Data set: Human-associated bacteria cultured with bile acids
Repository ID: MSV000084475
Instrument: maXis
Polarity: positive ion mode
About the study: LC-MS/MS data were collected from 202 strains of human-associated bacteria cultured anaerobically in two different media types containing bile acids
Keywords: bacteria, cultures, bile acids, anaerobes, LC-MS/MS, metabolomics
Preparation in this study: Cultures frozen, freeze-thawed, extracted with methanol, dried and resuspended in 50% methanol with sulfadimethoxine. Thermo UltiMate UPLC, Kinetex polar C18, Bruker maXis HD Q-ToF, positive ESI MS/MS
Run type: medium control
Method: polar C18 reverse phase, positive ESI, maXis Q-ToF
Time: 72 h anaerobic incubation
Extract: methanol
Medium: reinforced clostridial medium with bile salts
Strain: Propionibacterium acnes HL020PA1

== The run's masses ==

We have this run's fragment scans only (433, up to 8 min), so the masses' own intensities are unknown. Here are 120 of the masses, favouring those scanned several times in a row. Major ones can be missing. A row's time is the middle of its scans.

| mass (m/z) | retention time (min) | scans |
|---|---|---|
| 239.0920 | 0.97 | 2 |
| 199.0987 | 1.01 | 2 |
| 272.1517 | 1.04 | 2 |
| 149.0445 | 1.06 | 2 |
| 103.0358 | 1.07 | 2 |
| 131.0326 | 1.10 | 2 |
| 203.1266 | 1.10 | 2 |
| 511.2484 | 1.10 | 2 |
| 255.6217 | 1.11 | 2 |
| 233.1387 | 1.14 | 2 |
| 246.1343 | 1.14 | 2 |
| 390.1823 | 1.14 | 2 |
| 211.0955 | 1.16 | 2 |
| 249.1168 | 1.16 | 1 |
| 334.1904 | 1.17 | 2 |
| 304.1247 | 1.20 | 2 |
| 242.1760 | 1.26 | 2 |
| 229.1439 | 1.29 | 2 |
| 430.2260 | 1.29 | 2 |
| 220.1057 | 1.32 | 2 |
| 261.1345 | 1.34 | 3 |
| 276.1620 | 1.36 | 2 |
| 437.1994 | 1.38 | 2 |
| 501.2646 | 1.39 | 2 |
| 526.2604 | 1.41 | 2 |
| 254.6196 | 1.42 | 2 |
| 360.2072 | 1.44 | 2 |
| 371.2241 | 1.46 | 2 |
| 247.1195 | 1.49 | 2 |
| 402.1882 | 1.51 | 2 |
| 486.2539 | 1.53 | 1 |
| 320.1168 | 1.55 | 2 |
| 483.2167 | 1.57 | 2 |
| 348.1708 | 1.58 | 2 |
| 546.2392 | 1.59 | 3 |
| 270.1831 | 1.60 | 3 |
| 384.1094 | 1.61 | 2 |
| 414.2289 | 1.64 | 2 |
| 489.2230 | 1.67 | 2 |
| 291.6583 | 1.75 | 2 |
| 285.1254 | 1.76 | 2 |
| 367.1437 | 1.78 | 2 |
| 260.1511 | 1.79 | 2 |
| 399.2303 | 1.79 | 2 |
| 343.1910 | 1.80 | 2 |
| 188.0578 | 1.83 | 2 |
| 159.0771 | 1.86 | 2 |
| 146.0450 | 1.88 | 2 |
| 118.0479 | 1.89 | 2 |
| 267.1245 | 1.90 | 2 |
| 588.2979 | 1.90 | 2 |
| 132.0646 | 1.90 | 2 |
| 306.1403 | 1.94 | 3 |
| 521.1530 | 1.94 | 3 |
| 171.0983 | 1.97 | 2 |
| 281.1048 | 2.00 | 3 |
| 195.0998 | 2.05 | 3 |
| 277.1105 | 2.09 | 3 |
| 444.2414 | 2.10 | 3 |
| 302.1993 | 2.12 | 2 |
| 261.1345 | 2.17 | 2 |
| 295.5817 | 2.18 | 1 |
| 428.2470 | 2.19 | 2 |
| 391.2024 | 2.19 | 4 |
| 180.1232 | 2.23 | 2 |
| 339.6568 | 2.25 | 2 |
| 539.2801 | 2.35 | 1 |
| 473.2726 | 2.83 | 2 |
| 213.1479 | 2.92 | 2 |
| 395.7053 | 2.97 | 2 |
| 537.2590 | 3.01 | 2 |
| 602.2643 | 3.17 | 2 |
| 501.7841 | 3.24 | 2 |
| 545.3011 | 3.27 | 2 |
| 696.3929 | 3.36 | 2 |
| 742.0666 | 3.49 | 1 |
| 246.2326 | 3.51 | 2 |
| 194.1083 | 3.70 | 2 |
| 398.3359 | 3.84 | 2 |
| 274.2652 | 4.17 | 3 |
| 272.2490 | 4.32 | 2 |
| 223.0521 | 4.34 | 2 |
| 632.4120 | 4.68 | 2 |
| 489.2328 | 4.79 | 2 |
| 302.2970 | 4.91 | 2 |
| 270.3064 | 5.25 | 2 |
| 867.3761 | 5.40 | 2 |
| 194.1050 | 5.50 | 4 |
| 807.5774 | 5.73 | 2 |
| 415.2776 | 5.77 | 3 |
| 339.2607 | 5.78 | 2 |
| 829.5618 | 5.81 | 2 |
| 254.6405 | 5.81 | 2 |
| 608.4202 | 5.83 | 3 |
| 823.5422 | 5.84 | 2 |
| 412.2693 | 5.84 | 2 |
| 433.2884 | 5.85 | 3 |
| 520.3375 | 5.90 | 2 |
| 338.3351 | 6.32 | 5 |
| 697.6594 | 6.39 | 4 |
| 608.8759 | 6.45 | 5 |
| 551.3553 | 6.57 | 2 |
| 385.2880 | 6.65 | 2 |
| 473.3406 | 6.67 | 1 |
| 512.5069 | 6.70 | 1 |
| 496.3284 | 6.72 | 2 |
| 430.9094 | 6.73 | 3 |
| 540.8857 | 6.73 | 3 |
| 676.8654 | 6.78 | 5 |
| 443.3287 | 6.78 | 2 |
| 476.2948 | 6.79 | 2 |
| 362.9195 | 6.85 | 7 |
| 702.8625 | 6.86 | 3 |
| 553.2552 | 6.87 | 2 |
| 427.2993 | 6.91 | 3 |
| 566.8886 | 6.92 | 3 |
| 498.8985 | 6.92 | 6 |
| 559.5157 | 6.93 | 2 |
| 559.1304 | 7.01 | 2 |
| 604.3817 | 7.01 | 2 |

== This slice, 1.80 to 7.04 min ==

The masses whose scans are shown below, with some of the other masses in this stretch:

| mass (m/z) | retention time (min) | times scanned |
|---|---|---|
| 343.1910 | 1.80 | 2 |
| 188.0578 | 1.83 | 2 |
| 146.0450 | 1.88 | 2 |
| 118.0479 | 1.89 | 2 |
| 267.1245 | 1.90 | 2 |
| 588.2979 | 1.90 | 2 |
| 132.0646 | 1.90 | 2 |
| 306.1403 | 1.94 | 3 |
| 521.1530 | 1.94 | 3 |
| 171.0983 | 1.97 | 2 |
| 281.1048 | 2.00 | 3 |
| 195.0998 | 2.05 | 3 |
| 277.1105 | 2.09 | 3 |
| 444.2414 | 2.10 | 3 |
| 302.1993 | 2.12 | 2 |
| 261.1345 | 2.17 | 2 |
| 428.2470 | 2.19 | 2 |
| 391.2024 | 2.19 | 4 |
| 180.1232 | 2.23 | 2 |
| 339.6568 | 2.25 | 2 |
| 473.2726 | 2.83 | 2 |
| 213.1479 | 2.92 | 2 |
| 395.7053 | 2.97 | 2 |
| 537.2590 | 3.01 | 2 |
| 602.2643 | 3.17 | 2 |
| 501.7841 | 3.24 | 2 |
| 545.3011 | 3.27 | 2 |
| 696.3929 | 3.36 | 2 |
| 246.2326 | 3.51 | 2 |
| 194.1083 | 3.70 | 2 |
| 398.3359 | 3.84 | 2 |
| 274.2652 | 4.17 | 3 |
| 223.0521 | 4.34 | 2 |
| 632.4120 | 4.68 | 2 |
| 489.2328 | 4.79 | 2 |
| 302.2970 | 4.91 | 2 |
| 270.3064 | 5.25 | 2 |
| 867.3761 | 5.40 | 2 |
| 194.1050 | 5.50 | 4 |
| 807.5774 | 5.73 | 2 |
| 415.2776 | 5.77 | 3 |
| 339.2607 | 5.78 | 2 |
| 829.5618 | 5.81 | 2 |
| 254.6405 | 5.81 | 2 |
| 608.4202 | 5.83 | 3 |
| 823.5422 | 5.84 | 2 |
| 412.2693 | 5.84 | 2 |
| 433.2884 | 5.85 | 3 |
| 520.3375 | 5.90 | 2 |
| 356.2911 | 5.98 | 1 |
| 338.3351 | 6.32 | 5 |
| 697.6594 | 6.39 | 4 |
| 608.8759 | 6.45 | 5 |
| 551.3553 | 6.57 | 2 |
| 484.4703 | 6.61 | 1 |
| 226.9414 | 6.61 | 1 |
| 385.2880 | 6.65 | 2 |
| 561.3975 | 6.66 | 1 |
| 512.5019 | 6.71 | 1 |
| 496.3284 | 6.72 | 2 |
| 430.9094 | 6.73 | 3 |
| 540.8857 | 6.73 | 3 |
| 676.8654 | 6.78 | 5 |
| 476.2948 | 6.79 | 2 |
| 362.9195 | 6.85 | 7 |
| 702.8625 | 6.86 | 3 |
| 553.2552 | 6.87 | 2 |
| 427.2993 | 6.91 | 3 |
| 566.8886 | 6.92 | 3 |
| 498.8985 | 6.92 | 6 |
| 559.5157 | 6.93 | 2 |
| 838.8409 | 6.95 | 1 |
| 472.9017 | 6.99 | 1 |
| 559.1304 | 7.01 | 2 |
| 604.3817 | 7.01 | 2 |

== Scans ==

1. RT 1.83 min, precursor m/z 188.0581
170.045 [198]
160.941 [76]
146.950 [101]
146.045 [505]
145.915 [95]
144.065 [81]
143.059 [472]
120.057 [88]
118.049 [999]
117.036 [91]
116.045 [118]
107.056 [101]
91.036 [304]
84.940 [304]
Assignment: No confident match or formula.

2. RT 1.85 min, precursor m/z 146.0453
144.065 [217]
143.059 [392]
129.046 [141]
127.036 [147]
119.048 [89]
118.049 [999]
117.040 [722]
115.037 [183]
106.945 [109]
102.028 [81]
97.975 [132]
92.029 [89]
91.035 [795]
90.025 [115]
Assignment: Unassigned.

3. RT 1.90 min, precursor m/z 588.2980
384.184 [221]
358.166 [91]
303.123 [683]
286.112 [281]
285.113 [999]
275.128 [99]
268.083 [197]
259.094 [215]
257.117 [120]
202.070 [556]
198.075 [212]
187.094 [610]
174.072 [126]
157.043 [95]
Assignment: Best ion formula, uncertain: C24H42N7O10+. This scan alone may not settle the call.

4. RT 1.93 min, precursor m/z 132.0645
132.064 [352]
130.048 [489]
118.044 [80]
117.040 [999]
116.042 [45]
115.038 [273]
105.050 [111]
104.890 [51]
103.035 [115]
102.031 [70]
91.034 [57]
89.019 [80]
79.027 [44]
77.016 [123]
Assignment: Neutral losses: NH3 to 115.038. Fragments with one fitting formula: 115.038 C5H7O3+.

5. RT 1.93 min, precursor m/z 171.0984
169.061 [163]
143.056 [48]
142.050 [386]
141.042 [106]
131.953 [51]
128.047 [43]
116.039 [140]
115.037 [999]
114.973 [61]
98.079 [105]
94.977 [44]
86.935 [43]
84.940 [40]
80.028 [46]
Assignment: Neutral losses: C4H8 to 115.037. Likely formula C7H16O3 ([M+Na]+, ion C7H16NaO3+).
Possible structures for C7H16O3 [M+Na]+ (probability): 3-[(2-methylpropan-2-yl)oxy]propane-1,2-diol, CC(C)(C)OCC(O)CO (0.29); 2-[(2-methylpropan-2-yl)oxy]propane-1,3-diol, CC(C)(C)OC(CO)CO (0.06); other (0.65)

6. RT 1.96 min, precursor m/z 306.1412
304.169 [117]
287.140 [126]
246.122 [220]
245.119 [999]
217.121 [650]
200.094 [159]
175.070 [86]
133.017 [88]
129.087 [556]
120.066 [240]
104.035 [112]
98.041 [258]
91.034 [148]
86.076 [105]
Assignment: Fragments with one fitting formula: 120.066 C4H10NO3+, 104.035 C3H6NO3+.

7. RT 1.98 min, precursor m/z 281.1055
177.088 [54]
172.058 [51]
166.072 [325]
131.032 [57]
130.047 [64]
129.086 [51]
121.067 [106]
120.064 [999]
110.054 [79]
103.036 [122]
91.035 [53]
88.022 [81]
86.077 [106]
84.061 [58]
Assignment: Probably not a sample metabolite as such: magnesium adduct ion, MgC11H19N3O2S+.

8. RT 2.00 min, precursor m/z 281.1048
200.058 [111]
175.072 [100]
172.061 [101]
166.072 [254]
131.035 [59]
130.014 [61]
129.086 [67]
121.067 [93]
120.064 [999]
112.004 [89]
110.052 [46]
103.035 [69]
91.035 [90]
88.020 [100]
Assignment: Probably not a sample metabolite as such: magnesium adduct ion, MgC11H19N3O2S+.

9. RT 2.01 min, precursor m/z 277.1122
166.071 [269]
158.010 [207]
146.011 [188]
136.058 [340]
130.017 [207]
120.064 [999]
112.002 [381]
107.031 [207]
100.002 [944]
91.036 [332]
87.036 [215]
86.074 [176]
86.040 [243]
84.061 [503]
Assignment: Fragments with one fitting formula: 112.002 C4H2NO3+, 100.002 C3H2NO3+.

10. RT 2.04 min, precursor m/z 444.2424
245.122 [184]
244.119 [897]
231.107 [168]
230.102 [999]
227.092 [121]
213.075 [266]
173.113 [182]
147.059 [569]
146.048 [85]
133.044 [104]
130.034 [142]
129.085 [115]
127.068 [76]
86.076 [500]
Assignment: Best ion formula, uncertain: C19H34N5O7+. This scan alone may not settle the call.

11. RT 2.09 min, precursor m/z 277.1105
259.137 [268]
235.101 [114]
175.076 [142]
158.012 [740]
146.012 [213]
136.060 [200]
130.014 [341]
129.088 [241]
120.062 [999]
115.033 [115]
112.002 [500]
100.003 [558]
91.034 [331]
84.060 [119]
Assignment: Not annotated.

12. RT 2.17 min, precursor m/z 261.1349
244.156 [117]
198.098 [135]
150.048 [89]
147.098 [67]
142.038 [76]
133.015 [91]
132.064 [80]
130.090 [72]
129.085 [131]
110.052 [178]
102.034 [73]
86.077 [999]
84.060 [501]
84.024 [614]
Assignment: Fragments with one fitting formula: 102.034 C7H4N+.

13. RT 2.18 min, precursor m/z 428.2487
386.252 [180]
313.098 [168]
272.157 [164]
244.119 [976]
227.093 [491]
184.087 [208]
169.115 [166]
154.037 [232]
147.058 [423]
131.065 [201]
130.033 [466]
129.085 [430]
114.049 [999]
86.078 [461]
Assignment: Best ion formula, uncertain: C19H34N5O6+. This scan alone may not settle the call.

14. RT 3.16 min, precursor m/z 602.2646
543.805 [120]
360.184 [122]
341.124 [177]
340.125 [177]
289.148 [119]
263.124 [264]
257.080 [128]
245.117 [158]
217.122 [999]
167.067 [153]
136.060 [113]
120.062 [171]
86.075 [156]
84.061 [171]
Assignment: Likely formula C29H39N5O7S ([M+H]+, ion C29H40N5O7S+). This scan alone may not settle the call.
Possible structures for C29H39N5O7S [M+H]+ (probability): CSCCC(NC(=O)C1CCC(=O)N1)C(=O)N1CCCC1C(=O)NC(Cc1ccccc1)C(=O)N1CCCC1C(=O)O (in silico) (0.20); other (0.80)

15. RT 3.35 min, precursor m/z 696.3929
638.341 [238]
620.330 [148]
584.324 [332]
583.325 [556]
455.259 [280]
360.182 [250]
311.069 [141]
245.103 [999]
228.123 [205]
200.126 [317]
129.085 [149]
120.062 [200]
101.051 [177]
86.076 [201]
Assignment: Assigned ions: 638.341 C37H42F2N7O+, 584.324 C32H39FN9O+, 583.325 C36H41F2N4O+, 360.182 C21H22N5O+, 228.123 C12H14N5+, 120.062 C5H8F2N+. Formula only (level 4): C39H47F2N9O, [M+H]+.

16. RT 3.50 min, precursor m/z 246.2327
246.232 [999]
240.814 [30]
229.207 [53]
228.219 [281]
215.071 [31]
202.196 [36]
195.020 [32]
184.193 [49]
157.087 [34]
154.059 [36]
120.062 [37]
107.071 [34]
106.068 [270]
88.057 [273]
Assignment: Neutral losses: NH3 to 229.207.

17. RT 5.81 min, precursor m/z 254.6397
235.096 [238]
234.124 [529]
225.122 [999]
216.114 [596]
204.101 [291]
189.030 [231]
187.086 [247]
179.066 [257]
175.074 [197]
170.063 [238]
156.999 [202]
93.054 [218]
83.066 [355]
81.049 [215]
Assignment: No confident match or formula.

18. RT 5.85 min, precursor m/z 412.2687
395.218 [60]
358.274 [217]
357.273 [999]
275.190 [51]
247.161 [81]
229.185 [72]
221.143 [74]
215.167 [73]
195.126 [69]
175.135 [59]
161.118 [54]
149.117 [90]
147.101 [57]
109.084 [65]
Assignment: Best ion formula, uncertain: C22H38NO6+. This scan alone may not settle the call. Much of the strong signal is not assigned to this ion.

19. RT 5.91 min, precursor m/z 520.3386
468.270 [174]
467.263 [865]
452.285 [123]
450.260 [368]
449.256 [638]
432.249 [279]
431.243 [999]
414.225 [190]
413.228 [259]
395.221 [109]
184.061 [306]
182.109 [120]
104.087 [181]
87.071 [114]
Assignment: The ion is C26H51NO7P+. This scan alone may not settle the call.

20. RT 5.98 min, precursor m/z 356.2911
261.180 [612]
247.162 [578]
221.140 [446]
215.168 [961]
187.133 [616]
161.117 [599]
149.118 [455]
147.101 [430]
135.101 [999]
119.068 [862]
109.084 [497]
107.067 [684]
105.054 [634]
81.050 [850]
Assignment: Fragments with one fitting formula: 161.117 C8H17O3+, 135.101 C6H15O3+, 105.054 C4H9O3+. Candidate ion formulas, none certain: C19H38N3O3+ 0.14.

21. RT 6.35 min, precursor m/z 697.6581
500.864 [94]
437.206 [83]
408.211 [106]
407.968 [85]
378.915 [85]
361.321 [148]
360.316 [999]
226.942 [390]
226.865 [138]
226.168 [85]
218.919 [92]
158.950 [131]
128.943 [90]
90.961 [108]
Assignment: The ion is C44H86N2NaO2+. This scan alone may not settle the call.

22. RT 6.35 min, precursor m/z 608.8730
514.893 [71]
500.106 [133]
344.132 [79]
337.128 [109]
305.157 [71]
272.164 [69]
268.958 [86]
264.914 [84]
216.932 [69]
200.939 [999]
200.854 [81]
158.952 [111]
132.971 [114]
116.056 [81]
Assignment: Reads as inorganic or metal-containing ion. This scan alone may not settle the call.

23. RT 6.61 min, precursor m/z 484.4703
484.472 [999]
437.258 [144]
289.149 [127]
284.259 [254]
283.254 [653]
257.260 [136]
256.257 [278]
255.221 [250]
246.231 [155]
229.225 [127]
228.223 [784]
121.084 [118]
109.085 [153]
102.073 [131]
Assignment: Best ion formula, uncertain: C30H62NO3+. This scan alone may not settle the call. Much of the strong signal is not assigned to this ion.

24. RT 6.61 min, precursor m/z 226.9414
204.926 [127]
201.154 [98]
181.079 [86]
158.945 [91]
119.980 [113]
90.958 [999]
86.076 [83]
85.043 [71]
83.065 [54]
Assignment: Best ion formula, uncertain: C8HCl2N2O2+.

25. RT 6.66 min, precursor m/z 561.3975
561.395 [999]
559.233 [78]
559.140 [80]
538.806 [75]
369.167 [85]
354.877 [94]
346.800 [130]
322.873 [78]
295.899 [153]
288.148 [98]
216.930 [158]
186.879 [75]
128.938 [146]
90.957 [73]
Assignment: Best ion formula, uncertain: C28H58NaO9+. This scan alone may not settle the call.

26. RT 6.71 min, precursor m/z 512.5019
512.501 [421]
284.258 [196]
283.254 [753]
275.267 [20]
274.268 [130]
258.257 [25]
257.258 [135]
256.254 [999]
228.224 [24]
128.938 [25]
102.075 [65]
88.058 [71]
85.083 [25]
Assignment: Best ion formula, uncertain: C32H66NO3+. This scan alone may not settle the call. Much of the strong signal is not assigned to this ion.

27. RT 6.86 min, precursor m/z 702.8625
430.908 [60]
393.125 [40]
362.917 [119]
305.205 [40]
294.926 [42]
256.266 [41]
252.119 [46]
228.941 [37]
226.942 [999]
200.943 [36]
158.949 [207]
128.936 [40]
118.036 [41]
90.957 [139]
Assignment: Reads as salt cluster ion. This scan alone may not settle the call.

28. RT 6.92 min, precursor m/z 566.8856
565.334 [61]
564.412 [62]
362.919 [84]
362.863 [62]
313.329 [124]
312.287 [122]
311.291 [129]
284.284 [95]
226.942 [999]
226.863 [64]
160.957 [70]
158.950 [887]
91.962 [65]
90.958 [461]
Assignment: Reads as salt cluster ion.

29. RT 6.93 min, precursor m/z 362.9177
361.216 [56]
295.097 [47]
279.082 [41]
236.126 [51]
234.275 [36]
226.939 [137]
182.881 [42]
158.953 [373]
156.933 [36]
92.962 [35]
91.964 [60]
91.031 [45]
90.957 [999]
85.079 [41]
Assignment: Reads as inorganic or metal-containing ion. This scan alone may not settle the call.

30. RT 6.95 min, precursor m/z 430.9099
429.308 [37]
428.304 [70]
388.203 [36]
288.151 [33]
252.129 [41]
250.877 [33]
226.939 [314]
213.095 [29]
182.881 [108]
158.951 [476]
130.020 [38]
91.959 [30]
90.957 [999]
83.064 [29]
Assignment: Reads as salt cluster ion.

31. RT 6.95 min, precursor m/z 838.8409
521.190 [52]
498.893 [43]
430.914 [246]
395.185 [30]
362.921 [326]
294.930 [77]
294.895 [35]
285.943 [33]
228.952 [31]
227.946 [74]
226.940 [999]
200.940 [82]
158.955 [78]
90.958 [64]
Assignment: Reads as salt cluster ion. This scan alone may not settle the call.

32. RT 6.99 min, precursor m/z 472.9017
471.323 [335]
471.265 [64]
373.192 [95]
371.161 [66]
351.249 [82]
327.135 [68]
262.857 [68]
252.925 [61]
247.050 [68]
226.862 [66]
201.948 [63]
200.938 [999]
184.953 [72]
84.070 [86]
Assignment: Reads as inorganic or metal-containing ion. This scan alone may not settle the call.

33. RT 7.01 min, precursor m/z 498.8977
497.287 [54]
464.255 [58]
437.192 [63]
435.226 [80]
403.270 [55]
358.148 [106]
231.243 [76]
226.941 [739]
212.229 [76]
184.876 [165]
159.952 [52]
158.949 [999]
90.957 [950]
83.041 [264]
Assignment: Reads as salt cluster ion.

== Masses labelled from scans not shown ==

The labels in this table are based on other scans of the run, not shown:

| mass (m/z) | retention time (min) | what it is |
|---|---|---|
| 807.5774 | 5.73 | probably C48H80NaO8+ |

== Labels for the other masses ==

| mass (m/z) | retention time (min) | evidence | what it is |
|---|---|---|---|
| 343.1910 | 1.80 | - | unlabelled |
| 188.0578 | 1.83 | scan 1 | unlabelled |
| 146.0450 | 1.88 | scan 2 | unlabelled |
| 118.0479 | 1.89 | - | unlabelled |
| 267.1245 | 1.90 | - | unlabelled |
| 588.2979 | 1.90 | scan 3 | tentatively C24H42N7O10+ |
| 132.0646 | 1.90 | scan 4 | unlabelled |
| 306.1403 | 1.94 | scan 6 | unlabelled |
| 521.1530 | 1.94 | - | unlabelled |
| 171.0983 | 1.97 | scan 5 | probably C7H16O3 [M+Na]+ |
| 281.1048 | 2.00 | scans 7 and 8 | probably a magnesium adduct ion |
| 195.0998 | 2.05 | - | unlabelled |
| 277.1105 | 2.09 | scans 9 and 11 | unlabelled |
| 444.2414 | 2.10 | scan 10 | tentatively C19H34N5O7+ |
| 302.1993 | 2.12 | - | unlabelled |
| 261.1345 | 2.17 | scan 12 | unlabelled |
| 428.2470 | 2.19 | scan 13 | tentatively C19H34N5O6+ |
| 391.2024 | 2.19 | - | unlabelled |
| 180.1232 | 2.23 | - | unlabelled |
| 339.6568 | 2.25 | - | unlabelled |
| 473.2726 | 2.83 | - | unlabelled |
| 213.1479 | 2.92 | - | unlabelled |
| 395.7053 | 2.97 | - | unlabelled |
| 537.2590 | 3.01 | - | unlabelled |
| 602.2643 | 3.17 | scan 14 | probably C29H39N5O7S [M+H]+ |
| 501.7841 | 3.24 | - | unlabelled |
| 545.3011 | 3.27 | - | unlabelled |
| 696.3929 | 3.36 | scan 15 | probably C39H47F2N9O [M+H]+ |
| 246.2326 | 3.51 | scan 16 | unlabelled |
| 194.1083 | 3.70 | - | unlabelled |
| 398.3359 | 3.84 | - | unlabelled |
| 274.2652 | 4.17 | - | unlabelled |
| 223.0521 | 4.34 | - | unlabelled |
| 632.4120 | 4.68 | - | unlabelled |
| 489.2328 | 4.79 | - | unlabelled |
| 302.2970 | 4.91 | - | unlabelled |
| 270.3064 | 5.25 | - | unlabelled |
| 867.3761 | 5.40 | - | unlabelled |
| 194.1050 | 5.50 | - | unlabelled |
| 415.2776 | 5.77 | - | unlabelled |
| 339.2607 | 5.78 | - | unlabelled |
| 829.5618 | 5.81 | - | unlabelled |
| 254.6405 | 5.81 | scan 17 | unlabelled |
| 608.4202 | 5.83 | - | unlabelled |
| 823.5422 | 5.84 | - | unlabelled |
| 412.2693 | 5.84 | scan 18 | tentatively C22H38NO6+ (the spectrum may be mixed) |
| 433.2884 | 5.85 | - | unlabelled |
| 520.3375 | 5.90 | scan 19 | probably C26H51NO7P+ |
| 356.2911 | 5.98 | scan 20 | unlabelled |
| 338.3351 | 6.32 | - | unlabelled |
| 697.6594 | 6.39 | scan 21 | probably C44H86N2NaO2+ |
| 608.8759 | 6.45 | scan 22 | probably an inorganic or metal-containing ion |
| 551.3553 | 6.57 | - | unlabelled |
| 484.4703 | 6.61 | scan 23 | tentatively C30H62NO3+ (the spectrum may be mixed) |
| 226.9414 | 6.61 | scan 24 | tentatively C8HCl2N2O2+ |
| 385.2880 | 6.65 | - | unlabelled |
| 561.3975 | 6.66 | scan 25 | tentatively C28H58NaO9+ |
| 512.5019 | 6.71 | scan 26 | tentatively C32H66NO3+ (the spectrum may be mixed) |
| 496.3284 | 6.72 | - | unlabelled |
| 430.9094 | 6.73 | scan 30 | probably a salt cluster ion |
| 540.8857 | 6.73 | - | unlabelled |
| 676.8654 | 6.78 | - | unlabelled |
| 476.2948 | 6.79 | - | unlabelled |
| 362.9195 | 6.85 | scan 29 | probably an inorganic or metal-containing ion |
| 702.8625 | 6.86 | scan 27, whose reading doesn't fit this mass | unlabelled |
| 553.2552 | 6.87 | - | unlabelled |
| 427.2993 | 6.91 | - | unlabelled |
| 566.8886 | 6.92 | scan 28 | probably a salt cluster ion |
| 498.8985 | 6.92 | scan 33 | probably a salt cluster ion |
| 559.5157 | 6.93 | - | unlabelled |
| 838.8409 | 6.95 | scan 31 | probably a salt cluster ion |
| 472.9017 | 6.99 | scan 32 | probably an inorganic or metal-containing ion |
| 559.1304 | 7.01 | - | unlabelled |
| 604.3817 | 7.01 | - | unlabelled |